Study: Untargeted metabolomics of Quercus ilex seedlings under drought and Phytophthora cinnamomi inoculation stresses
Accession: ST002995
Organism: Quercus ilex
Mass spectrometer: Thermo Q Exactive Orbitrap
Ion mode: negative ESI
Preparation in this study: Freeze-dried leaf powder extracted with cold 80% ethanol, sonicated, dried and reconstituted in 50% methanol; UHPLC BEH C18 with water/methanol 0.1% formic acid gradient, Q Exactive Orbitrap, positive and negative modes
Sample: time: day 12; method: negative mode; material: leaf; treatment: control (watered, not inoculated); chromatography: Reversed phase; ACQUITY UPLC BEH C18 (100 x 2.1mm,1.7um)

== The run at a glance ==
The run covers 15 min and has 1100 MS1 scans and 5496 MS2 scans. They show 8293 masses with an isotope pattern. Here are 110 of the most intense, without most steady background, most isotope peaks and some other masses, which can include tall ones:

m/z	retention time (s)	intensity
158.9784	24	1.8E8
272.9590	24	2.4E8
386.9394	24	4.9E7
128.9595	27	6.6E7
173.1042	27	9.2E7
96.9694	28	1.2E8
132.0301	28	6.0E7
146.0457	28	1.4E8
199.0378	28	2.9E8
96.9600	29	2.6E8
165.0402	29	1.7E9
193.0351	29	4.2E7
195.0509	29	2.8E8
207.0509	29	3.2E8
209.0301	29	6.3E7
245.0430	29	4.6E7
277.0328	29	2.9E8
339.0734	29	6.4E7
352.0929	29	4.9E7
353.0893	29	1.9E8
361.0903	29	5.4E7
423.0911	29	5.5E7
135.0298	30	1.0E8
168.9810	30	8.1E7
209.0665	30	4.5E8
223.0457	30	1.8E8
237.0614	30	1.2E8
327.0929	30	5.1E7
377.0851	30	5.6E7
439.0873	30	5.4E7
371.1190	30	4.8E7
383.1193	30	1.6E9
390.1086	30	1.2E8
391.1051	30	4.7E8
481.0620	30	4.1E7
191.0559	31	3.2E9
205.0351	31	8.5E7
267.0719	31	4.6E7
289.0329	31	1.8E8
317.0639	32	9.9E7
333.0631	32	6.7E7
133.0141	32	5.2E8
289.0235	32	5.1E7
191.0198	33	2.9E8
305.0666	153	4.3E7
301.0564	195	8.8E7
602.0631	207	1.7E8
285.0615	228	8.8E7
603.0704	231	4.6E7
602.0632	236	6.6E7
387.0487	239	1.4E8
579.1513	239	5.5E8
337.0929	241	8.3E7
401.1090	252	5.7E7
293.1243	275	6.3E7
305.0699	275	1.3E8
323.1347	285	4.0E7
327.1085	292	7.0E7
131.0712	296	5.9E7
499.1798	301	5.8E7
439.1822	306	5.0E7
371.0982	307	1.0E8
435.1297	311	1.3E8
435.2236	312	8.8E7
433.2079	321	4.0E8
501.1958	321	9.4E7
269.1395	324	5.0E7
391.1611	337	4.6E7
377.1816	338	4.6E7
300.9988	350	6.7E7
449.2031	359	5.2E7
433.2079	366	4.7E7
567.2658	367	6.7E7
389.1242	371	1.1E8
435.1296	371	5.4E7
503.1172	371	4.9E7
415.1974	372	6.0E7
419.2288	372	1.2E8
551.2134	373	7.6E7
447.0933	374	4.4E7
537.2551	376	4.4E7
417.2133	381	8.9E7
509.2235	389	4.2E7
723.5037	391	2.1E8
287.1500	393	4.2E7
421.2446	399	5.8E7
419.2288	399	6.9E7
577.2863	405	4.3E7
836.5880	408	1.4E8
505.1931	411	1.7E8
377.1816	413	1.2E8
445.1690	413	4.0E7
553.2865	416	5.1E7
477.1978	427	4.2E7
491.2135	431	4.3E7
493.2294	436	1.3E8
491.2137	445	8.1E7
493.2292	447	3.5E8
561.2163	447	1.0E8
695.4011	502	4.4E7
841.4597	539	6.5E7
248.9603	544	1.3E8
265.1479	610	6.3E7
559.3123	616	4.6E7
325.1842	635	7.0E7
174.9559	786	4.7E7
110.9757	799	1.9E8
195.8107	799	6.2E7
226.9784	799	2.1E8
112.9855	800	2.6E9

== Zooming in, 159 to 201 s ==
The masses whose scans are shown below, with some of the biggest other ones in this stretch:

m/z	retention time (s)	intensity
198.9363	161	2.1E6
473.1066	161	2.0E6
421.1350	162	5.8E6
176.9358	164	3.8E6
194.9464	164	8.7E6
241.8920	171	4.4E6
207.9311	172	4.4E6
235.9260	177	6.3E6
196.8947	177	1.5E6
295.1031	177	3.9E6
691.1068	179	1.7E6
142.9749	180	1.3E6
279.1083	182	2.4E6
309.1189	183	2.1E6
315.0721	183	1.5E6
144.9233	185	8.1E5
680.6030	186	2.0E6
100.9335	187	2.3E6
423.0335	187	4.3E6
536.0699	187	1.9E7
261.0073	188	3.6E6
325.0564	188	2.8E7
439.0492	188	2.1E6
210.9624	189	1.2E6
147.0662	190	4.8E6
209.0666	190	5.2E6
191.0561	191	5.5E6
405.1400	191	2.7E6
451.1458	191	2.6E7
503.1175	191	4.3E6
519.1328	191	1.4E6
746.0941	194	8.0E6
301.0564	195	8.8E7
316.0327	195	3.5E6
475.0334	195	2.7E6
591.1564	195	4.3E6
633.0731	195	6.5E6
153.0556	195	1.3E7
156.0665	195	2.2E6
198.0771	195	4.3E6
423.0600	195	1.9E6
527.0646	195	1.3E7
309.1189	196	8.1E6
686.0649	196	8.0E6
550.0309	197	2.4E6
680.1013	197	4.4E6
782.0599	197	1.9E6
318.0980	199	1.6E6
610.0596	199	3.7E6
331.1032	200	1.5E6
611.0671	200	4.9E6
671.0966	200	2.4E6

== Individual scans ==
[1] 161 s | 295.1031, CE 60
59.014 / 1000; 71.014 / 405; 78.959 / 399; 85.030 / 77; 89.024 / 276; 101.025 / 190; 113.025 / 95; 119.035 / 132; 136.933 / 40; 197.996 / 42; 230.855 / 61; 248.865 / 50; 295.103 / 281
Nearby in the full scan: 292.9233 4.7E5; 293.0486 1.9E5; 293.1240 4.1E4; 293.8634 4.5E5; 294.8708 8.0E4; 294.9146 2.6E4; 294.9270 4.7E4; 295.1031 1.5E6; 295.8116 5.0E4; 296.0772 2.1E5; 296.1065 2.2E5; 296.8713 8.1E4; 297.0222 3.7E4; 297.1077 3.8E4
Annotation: C11H19O9-; most likely C11H20O9 as [M-H]-. No structure assigned.
Peak assignments:
- 59.014 C2H3O2-
- 71.014 C3H3O2-
- 85.030 C4H5O2-
- 89.024 C3H5O3-
- 101.025 C4H5O3-
- 113.025 C5H5O3-
- 119.035 C4H7O4-
- 295.103 C11H19O9- (precursor)

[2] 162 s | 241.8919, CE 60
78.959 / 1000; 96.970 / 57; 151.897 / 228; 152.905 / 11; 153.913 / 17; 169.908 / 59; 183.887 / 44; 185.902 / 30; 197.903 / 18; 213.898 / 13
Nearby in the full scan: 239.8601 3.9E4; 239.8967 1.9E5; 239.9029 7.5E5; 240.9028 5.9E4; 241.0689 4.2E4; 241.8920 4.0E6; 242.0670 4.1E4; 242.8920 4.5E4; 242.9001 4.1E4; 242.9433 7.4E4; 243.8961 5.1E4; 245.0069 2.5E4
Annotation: Reads as inorganic or metal-containing ion.

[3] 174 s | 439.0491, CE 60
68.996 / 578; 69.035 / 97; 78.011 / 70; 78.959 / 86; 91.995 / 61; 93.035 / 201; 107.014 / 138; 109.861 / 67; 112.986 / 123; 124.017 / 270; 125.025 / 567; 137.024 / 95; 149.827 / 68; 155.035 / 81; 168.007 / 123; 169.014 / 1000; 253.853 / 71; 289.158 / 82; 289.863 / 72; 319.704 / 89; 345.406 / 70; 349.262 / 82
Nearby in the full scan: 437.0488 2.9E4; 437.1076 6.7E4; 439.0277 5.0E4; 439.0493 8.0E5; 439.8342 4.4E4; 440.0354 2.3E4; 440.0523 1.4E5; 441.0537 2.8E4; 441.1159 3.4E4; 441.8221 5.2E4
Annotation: Tentative composition C16H14F3O11-.
Peak assignments:
- 68.996 CF3-
- 69.035 C4H5O-
- 93.035 C6H5O-
- 112.986 C2F3O2-
- 125.025 C6H5O3-
- 137.024 C7H5O3-
- 155.035 C7H7O4-
- 169.014 C7H5O5-

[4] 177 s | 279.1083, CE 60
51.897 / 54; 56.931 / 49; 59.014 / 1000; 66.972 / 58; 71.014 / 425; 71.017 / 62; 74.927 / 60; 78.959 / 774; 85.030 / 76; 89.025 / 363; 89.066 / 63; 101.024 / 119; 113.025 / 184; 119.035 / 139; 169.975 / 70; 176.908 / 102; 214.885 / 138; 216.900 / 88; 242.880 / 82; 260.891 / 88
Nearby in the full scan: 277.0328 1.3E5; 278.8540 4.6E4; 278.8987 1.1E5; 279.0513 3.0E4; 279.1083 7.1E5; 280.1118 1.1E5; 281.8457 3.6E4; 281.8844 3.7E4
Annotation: C11H19O8-; most likely C11H20O8 as [M-H]-. No structure assigned. This scan alone may not settle the call.
Peak assignments:
- 59.014 C2H3O2-
- 71.014 C3H3O2-
- 85.030 C4H5O2-
- 89.025 C3H5O3-
- 101.024 C4H5O3-
- 113.025 C5H5O3-
- 119.035 C4H7O4-

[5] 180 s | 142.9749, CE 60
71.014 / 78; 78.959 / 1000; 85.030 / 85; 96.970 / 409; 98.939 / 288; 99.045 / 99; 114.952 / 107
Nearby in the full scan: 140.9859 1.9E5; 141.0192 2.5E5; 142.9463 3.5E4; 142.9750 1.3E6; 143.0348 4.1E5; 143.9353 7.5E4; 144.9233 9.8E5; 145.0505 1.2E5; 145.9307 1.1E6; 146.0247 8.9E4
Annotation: Tentative composition CH4O6P-.
Peak assignments:
- 78.959 O3P- loss of CH2O2 + H2O
- 96.970 H2O4P- loss of CH2O2

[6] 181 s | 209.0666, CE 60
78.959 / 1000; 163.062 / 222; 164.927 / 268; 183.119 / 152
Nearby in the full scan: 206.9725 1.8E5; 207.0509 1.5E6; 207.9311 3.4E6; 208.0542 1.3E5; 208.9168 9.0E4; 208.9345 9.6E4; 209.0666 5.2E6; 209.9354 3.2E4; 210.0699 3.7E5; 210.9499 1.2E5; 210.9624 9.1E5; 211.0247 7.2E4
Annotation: The ion is C7H13O7-. Some main peaks are unassigned, so the spectrum may be mixed.

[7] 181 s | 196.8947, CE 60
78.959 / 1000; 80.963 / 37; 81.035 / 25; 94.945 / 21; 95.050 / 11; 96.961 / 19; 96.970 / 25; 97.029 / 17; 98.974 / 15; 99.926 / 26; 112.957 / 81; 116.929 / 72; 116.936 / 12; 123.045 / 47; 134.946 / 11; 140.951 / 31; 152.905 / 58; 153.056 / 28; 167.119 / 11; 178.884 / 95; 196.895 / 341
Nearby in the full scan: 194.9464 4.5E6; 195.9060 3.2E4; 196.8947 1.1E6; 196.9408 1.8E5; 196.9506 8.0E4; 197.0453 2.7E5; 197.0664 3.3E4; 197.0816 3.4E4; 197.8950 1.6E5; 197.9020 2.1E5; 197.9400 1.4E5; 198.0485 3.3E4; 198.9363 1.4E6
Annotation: Reads as inorganic or metal-containing ion.

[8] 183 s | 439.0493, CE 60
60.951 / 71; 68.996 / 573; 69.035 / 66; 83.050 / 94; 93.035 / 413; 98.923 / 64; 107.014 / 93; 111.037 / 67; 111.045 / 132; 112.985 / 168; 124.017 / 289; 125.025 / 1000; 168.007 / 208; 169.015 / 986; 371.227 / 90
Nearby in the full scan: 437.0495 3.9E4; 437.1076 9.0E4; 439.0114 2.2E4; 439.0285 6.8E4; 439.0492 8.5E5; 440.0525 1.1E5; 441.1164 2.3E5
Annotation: Tentative composition C16H14F3O11-.
Peak assignments:
- 68.996 CF3-
- 69.035 C4H5O-
- 83.050 C5H7O-
- 93.035 C6H5O-
- 111.045 C6H7O2-
- 112.985 C2F3O2-
- 124.017 C6H4O3-•
- 125.025 C6H5O3-
- 169.015 C7H5O5-

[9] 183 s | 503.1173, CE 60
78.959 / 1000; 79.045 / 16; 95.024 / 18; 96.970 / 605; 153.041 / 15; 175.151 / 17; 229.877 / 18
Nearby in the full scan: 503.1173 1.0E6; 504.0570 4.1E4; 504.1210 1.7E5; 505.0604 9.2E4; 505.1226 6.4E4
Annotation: Candidate ion formulas, none certain: C28H21ClFN2O4-, score 0.08. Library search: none.

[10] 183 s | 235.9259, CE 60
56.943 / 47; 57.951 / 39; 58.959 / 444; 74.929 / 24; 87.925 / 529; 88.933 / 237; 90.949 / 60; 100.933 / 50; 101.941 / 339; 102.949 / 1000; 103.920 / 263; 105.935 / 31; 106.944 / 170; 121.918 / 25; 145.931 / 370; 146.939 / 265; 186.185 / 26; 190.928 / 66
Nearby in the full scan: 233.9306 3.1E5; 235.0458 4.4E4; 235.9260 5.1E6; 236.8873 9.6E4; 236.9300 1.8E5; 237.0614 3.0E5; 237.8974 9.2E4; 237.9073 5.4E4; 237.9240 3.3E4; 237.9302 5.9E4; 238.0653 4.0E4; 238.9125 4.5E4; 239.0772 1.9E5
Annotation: Reads as inorganic or metal-containing ion.

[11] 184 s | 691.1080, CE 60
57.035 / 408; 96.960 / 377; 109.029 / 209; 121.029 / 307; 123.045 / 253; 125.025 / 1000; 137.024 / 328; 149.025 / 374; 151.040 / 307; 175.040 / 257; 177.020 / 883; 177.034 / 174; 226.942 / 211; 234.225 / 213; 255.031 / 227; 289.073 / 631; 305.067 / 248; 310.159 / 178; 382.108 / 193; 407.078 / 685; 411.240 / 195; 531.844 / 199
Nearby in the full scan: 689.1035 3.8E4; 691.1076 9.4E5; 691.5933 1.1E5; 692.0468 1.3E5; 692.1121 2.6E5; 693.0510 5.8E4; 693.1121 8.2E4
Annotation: Low-mass fragments fit 125.025 C6H5O3-, 123.045 C7H7O2-, 121.029 C7H5O2-, 109.029 C6H5O2-, 57.035 C3H5O-. Formula: undetermined. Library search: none.

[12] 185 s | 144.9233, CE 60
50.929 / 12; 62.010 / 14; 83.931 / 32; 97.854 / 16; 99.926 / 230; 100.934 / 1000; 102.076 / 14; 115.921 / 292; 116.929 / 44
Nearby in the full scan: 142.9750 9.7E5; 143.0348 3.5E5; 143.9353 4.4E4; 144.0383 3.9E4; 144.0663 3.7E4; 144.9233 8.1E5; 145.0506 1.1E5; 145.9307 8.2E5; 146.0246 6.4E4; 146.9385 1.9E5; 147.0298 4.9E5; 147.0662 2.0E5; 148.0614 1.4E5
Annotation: Reads as inorganic or metal-containing ion.

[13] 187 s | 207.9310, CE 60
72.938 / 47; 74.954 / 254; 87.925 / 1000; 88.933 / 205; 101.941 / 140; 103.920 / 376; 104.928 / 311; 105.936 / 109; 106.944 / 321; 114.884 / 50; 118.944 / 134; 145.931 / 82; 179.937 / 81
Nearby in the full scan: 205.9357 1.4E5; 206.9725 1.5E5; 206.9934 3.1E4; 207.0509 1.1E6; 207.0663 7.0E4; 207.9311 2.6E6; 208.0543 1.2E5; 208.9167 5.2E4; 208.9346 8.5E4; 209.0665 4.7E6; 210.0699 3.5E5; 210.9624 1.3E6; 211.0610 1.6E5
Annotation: Reads as inorganic or metal-containing ion.

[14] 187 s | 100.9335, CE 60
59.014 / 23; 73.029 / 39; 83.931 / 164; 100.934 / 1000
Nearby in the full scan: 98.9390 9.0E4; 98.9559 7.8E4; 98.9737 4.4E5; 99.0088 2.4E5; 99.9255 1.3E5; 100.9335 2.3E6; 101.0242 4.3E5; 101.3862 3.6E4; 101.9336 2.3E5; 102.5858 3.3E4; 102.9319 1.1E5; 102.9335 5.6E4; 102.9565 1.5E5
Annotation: Reads as inorganic or metal-containing ion. This scan alone may not settle the call.

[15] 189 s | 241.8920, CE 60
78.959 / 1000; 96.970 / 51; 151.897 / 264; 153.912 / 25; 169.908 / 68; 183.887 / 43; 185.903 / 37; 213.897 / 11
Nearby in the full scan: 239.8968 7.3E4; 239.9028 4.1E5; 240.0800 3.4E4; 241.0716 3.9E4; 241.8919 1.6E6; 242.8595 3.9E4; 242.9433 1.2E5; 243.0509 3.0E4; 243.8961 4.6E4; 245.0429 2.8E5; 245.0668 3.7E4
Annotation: Reads as inorganic or metal-containing ion.

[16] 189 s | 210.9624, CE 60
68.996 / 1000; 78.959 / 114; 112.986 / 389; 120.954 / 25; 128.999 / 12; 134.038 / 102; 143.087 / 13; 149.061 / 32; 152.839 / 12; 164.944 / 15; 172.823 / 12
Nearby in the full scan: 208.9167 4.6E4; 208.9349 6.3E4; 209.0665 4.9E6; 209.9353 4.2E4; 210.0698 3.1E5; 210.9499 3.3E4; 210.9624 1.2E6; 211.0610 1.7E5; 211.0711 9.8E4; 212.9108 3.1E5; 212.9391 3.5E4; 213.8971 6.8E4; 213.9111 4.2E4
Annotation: Reads as inorganic or metal-containing ion.

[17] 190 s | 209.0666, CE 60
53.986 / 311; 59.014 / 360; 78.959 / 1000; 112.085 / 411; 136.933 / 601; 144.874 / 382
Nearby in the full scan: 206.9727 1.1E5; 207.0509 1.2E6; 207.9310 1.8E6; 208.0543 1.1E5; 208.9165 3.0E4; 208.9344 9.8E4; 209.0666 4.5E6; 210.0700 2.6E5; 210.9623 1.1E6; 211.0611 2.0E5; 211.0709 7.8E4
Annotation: The ion is C7H13O7-. This scan alone may not settle the call. Some main peaks are unassigned, so the spectrum may be mixed.

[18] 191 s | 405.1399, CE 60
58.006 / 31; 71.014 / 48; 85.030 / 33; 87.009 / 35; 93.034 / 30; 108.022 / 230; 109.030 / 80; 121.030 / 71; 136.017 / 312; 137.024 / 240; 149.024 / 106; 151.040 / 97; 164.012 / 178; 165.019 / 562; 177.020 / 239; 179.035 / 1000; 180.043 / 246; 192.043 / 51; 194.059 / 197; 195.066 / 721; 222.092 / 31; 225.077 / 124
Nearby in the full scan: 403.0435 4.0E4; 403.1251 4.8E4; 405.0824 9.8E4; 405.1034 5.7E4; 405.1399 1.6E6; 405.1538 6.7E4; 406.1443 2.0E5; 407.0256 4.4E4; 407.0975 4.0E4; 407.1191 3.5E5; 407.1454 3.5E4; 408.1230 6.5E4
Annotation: [M-H]- of C17H26O11; a weak lead is COc1cc(C(O)C(O)CO)cc(OC)c1OC1OC(CO)C(O)C(O)C1O or something close to it.
Structure candidates for C17H26O11 [M-H]-, most likely first:
- COc1cc(C(O)C(O)CO)cc(OC)c1OC1OC(CO)C(O)C(O)C1O, p=0.21
- COc1cc(C(O)C(CO)OC2OC(CO)C(O)C(O)C2O)cc(OC)c1O, p=0.04
- not listed, p=0.75
Peak assignments:
- 71.014 C3H3O2-
- 108.022 C6H4O2-•
- 109.030 C6H5O2-
- 121.030 C7H5O2-
- 136.017 C7H4O3-•
- 137.024 C7H5O3-
- 149.024 C8H5O3-
- 151.040 C8H7O3-
- 165.019 C8H5O4-
- 177.020 C9H5O4-
- 179.035 C9H7O4-
- 180.043 C9H8O4-•
- 194.059 C10H10O4-•
- 195.066 C10H11O4-
- 225.077 C11H13O5-

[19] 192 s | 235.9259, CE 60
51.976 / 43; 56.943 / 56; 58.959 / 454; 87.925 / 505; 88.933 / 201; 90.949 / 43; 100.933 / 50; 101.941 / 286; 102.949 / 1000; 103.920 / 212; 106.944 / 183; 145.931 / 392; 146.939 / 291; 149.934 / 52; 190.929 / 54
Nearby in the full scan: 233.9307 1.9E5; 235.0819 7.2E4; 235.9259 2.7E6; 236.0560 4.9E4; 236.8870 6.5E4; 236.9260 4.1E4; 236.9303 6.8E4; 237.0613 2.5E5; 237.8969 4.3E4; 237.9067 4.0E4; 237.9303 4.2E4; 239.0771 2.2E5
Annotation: Reads as inorganic or metal-containing ion.

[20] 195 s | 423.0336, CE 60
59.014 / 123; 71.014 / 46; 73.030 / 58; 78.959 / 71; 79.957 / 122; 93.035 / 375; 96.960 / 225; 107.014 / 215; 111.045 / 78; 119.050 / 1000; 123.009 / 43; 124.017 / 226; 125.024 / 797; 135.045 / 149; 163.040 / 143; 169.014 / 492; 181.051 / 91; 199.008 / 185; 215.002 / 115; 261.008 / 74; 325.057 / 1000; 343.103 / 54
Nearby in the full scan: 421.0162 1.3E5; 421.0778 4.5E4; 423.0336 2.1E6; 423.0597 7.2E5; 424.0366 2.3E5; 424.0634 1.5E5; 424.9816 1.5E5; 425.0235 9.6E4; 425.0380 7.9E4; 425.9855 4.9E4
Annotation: C14H16O13P-; most likely C14H17O13P as [M-H]-. No structure assigned. This scan alone may not settle the call.
Peak assignments:
- 59.014 C2H3O2-
- 71.014 C3H3O2-
- 73.030 C3H5O2-
- 78.959 O3P-
- 93.035 C6H5O-
- 111.045 C6H7O2-
- 119.050 C8H7O-
- 124.017 C6H4O3-•
- 125.024 C6H5O3-
- 135.045 C8H7O2-
- 163.040 C9H7O3-
- 169.014 C7H5O5-
- 181.051 C9H9O4-
- 325.057 C14H13O9- loss of H3PO4

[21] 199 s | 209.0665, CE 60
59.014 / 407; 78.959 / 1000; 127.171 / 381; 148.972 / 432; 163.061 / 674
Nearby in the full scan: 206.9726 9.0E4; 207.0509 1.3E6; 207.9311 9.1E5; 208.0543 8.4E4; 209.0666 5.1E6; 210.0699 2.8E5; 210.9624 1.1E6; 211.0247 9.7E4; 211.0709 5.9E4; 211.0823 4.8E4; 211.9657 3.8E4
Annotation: The ion is C7H13O7-. Some main peaks are unassigned, so the spectrum may be mixed.

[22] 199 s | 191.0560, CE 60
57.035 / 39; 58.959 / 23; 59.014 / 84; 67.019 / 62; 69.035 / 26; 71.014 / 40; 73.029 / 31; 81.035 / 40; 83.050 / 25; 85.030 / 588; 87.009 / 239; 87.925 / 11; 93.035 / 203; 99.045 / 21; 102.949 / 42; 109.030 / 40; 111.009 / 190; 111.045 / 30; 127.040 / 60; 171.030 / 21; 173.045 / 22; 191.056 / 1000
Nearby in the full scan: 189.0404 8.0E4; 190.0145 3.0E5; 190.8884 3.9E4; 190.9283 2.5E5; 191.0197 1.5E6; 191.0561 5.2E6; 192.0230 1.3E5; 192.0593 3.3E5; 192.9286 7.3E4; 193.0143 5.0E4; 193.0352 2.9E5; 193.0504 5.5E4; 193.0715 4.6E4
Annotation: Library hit: Quinic acid; C7H12O6; [M-H]-; O=C(O)C1(O)CC(O)C(O)C(O)C1.
Peak assignments:
- 57.035 C3H5O-
- 59.014 C2H3O2- acetate or sugar cross-ring ion
- 67.019 C4H3O-
- 69.035 C4H5O-
- 71.014 C3H3O2-
- 73.029 C3H5O2-
- 81.035 C5H5O-
- 83.050 C5H7O-
- 85.030 C4H5O2-
- 87.009 C3H3O3-
- 93.035 C6H5O-
- 99.045 C5H7O2- loss of C2H4O4
- 109.030 C6H5O2-
- 111.045 C6H7O2- loss of CH4O4
- 127.040 C6H7O3- loss of CH2O2 + H2O
- 173.045 C7H9O5- loss of H2O
- 191.056 C7H11O6- (precursor)

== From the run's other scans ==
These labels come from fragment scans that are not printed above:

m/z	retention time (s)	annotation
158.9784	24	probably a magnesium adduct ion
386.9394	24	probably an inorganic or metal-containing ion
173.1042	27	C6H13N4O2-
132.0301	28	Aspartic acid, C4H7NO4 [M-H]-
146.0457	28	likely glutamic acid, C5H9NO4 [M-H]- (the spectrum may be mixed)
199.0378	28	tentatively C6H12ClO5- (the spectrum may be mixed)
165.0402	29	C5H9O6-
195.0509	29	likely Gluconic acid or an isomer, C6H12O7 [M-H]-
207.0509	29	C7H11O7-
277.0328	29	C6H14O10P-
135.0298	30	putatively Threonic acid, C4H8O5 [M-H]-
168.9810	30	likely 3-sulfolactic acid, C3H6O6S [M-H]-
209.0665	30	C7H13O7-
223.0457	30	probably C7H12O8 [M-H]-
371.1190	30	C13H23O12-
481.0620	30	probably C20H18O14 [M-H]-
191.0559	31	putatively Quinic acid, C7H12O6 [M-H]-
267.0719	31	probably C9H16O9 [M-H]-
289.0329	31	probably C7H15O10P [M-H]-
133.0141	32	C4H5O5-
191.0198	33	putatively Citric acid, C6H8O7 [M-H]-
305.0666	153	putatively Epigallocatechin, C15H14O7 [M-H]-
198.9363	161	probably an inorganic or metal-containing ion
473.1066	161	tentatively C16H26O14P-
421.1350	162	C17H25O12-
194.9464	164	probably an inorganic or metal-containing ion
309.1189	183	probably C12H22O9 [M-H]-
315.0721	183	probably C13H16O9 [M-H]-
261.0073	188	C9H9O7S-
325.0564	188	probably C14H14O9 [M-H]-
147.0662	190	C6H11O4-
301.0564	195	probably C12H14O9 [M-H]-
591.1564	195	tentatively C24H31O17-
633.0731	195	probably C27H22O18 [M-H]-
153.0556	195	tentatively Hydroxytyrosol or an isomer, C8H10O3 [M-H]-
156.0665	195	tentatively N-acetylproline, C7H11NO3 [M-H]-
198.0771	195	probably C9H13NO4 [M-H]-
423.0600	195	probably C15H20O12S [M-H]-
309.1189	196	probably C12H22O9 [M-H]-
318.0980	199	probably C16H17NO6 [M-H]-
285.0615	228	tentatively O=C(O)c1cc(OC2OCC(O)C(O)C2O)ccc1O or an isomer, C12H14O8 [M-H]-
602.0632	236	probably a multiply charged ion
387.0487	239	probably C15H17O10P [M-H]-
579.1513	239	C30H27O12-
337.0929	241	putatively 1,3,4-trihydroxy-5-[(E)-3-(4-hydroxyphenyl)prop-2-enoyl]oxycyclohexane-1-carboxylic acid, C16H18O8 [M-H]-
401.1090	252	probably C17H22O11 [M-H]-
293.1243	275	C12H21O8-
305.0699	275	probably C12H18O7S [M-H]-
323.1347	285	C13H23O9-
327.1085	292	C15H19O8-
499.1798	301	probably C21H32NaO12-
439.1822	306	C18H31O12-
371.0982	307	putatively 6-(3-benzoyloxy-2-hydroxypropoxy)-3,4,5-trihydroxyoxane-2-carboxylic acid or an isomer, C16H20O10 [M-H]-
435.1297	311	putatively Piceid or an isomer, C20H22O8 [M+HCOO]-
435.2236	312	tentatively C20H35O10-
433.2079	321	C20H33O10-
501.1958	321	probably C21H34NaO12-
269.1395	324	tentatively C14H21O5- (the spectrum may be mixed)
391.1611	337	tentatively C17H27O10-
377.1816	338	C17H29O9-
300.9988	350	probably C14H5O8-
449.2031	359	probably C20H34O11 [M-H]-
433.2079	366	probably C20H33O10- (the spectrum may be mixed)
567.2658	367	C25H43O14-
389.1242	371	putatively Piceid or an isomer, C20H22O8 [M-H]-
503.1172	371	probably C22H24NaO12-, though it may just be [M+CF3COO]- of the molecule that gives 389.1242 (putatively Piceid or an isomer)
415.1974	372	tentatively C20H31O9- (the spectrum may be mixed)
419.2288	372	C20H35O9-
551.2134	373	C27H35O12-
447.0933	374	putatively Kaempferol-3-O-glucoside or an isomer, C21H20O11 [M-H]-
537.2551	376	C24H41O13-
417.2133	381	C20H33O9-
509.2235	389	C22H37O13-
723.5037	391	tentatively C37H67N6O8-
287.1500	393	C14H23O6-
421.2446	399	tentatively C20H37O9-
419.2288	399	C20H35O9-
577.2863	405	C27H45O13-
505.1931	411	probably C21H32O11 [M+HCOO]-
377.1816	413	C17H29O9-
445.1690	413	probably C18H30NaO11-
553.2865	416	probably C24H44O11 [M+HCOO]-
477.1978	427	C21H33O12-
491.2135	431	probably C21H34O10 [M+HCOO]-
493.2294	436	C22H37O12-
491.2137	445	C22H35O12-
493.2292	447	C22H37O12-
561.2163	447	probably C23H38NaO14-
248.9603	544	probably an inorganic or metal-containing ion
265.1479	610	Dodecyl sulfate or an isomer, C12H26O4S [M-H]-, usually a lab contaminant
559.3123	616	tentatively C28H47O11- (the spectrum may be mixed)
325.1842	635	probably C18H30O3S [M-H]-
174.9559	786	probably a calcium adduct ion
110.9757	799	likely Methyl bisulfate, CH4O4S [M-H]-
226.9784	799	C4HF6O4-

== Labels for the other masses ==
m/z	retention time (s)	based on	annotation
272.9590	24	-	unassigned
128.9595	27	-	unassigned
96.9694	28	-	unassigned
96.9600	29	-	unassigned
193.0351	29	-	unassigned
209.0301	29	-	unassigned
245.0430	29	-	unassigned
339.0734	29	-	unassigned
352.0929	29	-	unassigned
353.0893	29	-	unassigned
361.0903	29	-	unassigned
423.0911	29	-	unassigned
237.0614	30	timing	probably [M+HCOO]- of the molecule that gives 191.0559 (putatively Quinic acid)
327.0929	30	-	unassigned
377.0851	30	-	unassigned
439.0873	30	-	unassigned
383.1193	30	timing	probably [2M-H]- of the molecule that gives 191.0559 (putatively Quinic acid)
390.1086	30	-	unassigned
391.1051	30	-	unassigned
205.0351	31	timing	probably [M-H-H2O]- of the molecule that gives 223.0457 (C7H12O8)
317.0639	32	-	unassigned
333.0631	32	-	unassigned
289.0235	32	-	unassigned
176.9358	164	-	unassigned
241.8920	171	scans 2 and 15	probably an inorganic or metal-containing ion
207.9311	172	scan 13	probably an inorganic or metal-containing ion
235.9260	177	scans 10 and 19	probably an inorganic or metal-containing ion
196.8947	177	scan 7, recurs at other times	probably an inorganic or metal-containing ion (perhaps background, or a peak's tail)
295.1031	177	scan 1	probably C11H20O9 [M-H]-
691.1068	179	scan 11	unassigned
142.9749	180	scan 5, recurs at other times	tentatively CH4O6P- (perhaps background, or a peak's tail)
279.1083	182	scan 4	probably C11H20O8 [M-H]-
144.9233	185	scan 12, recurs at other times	probably an inorganic or metal-containing ion (perhaps background, or a peak's tail)
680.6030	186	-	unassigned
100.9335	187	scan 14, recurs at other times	probably an inorganic or metal-containing ion (perhaps background, or a peak's tail)
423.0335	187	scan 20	probably C14H17O13P [M-H]-
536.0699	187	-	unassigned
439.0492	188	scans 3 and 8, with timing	probably [M+CF3COO]- of the molecule that gives 325.0564 (C14H14O9)
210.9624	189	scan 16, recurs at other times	probably an inorganic or metal-containing ion (perhaps background, or a peak's tail)
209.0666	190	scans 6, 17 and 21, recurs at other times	probably C7H13O7- (the spectrum may be mixed) (perhaps background, or a peak's tail)
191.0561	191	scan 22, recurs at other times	putatively Quinic acid, C7H12O6 [M-H]- (perhaps background, or a peak's tail)
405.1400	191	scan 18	tentatively COc1cc(C(O)C(O)CO)cc(OC)c1OC1OC(CO)C(O)C(O)C1O or an isomer, C17H26O11 [M-H]-
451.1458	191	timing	probably [M+HCOO]- of the molecule that gives 405.1400 (C17H26O11)
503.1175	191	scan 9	unassigned
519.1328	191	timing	probably [M+CF3COO]- of the molecule that gives 405.1400 (C17H26O11)
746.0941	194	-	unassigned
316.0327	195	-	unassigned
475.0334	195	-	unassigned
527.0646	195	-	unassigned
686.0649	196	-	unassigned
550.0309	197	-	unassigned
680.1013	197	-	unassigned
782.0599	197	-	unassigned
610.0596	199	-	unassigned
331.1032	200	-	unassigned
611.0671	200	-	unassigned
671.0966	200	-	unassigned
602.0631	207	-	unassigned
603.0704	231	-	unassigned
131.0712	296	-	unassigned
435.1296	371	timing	probably [M+HCOO]- of the molecule that gives 389.1242 (putatively Piceid or an isomer)
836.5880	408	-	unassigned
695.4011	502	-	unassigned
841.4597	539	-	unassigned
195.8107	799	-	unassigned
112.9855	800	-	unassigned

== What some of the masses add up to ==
- At 30 s, 2 masses probably come from one molecule, C7H12O8: 223.0457 [M-H]- and 205.0351 [M-H-H2O]-.
- At 31 s, 3 masses probably come from one molecule, putatively Quinic acid (C7H12O6): 191.0559 [M-H]-, 237.0614 [M+HCOO]- and 383.1193 [2M-H]-.
- At 188 s, 2 masses probably come from one molecule, C14H14O9: 325.0564 [M-H]- and 439.0492 [M+CF3COO]-.
- At 191 s, 3 masses probably come from one molecule, tentatively COc1cc(C(O)C(O)CO)cc(OC)c1OC1OC(CO)C(O)C(O)C1O or an isomer (C17H26O11): 405.1400 [M-H]-, 451.1458 [M+HCOO]- and 519.1328 [M+CF3COO]-.
- At 371 s, 2 masses probably come from one molecule, putatively Piceid or an isomer (C20H22O8): 389.1242 [M-H]- and 435.1296 [M+HCOO]-.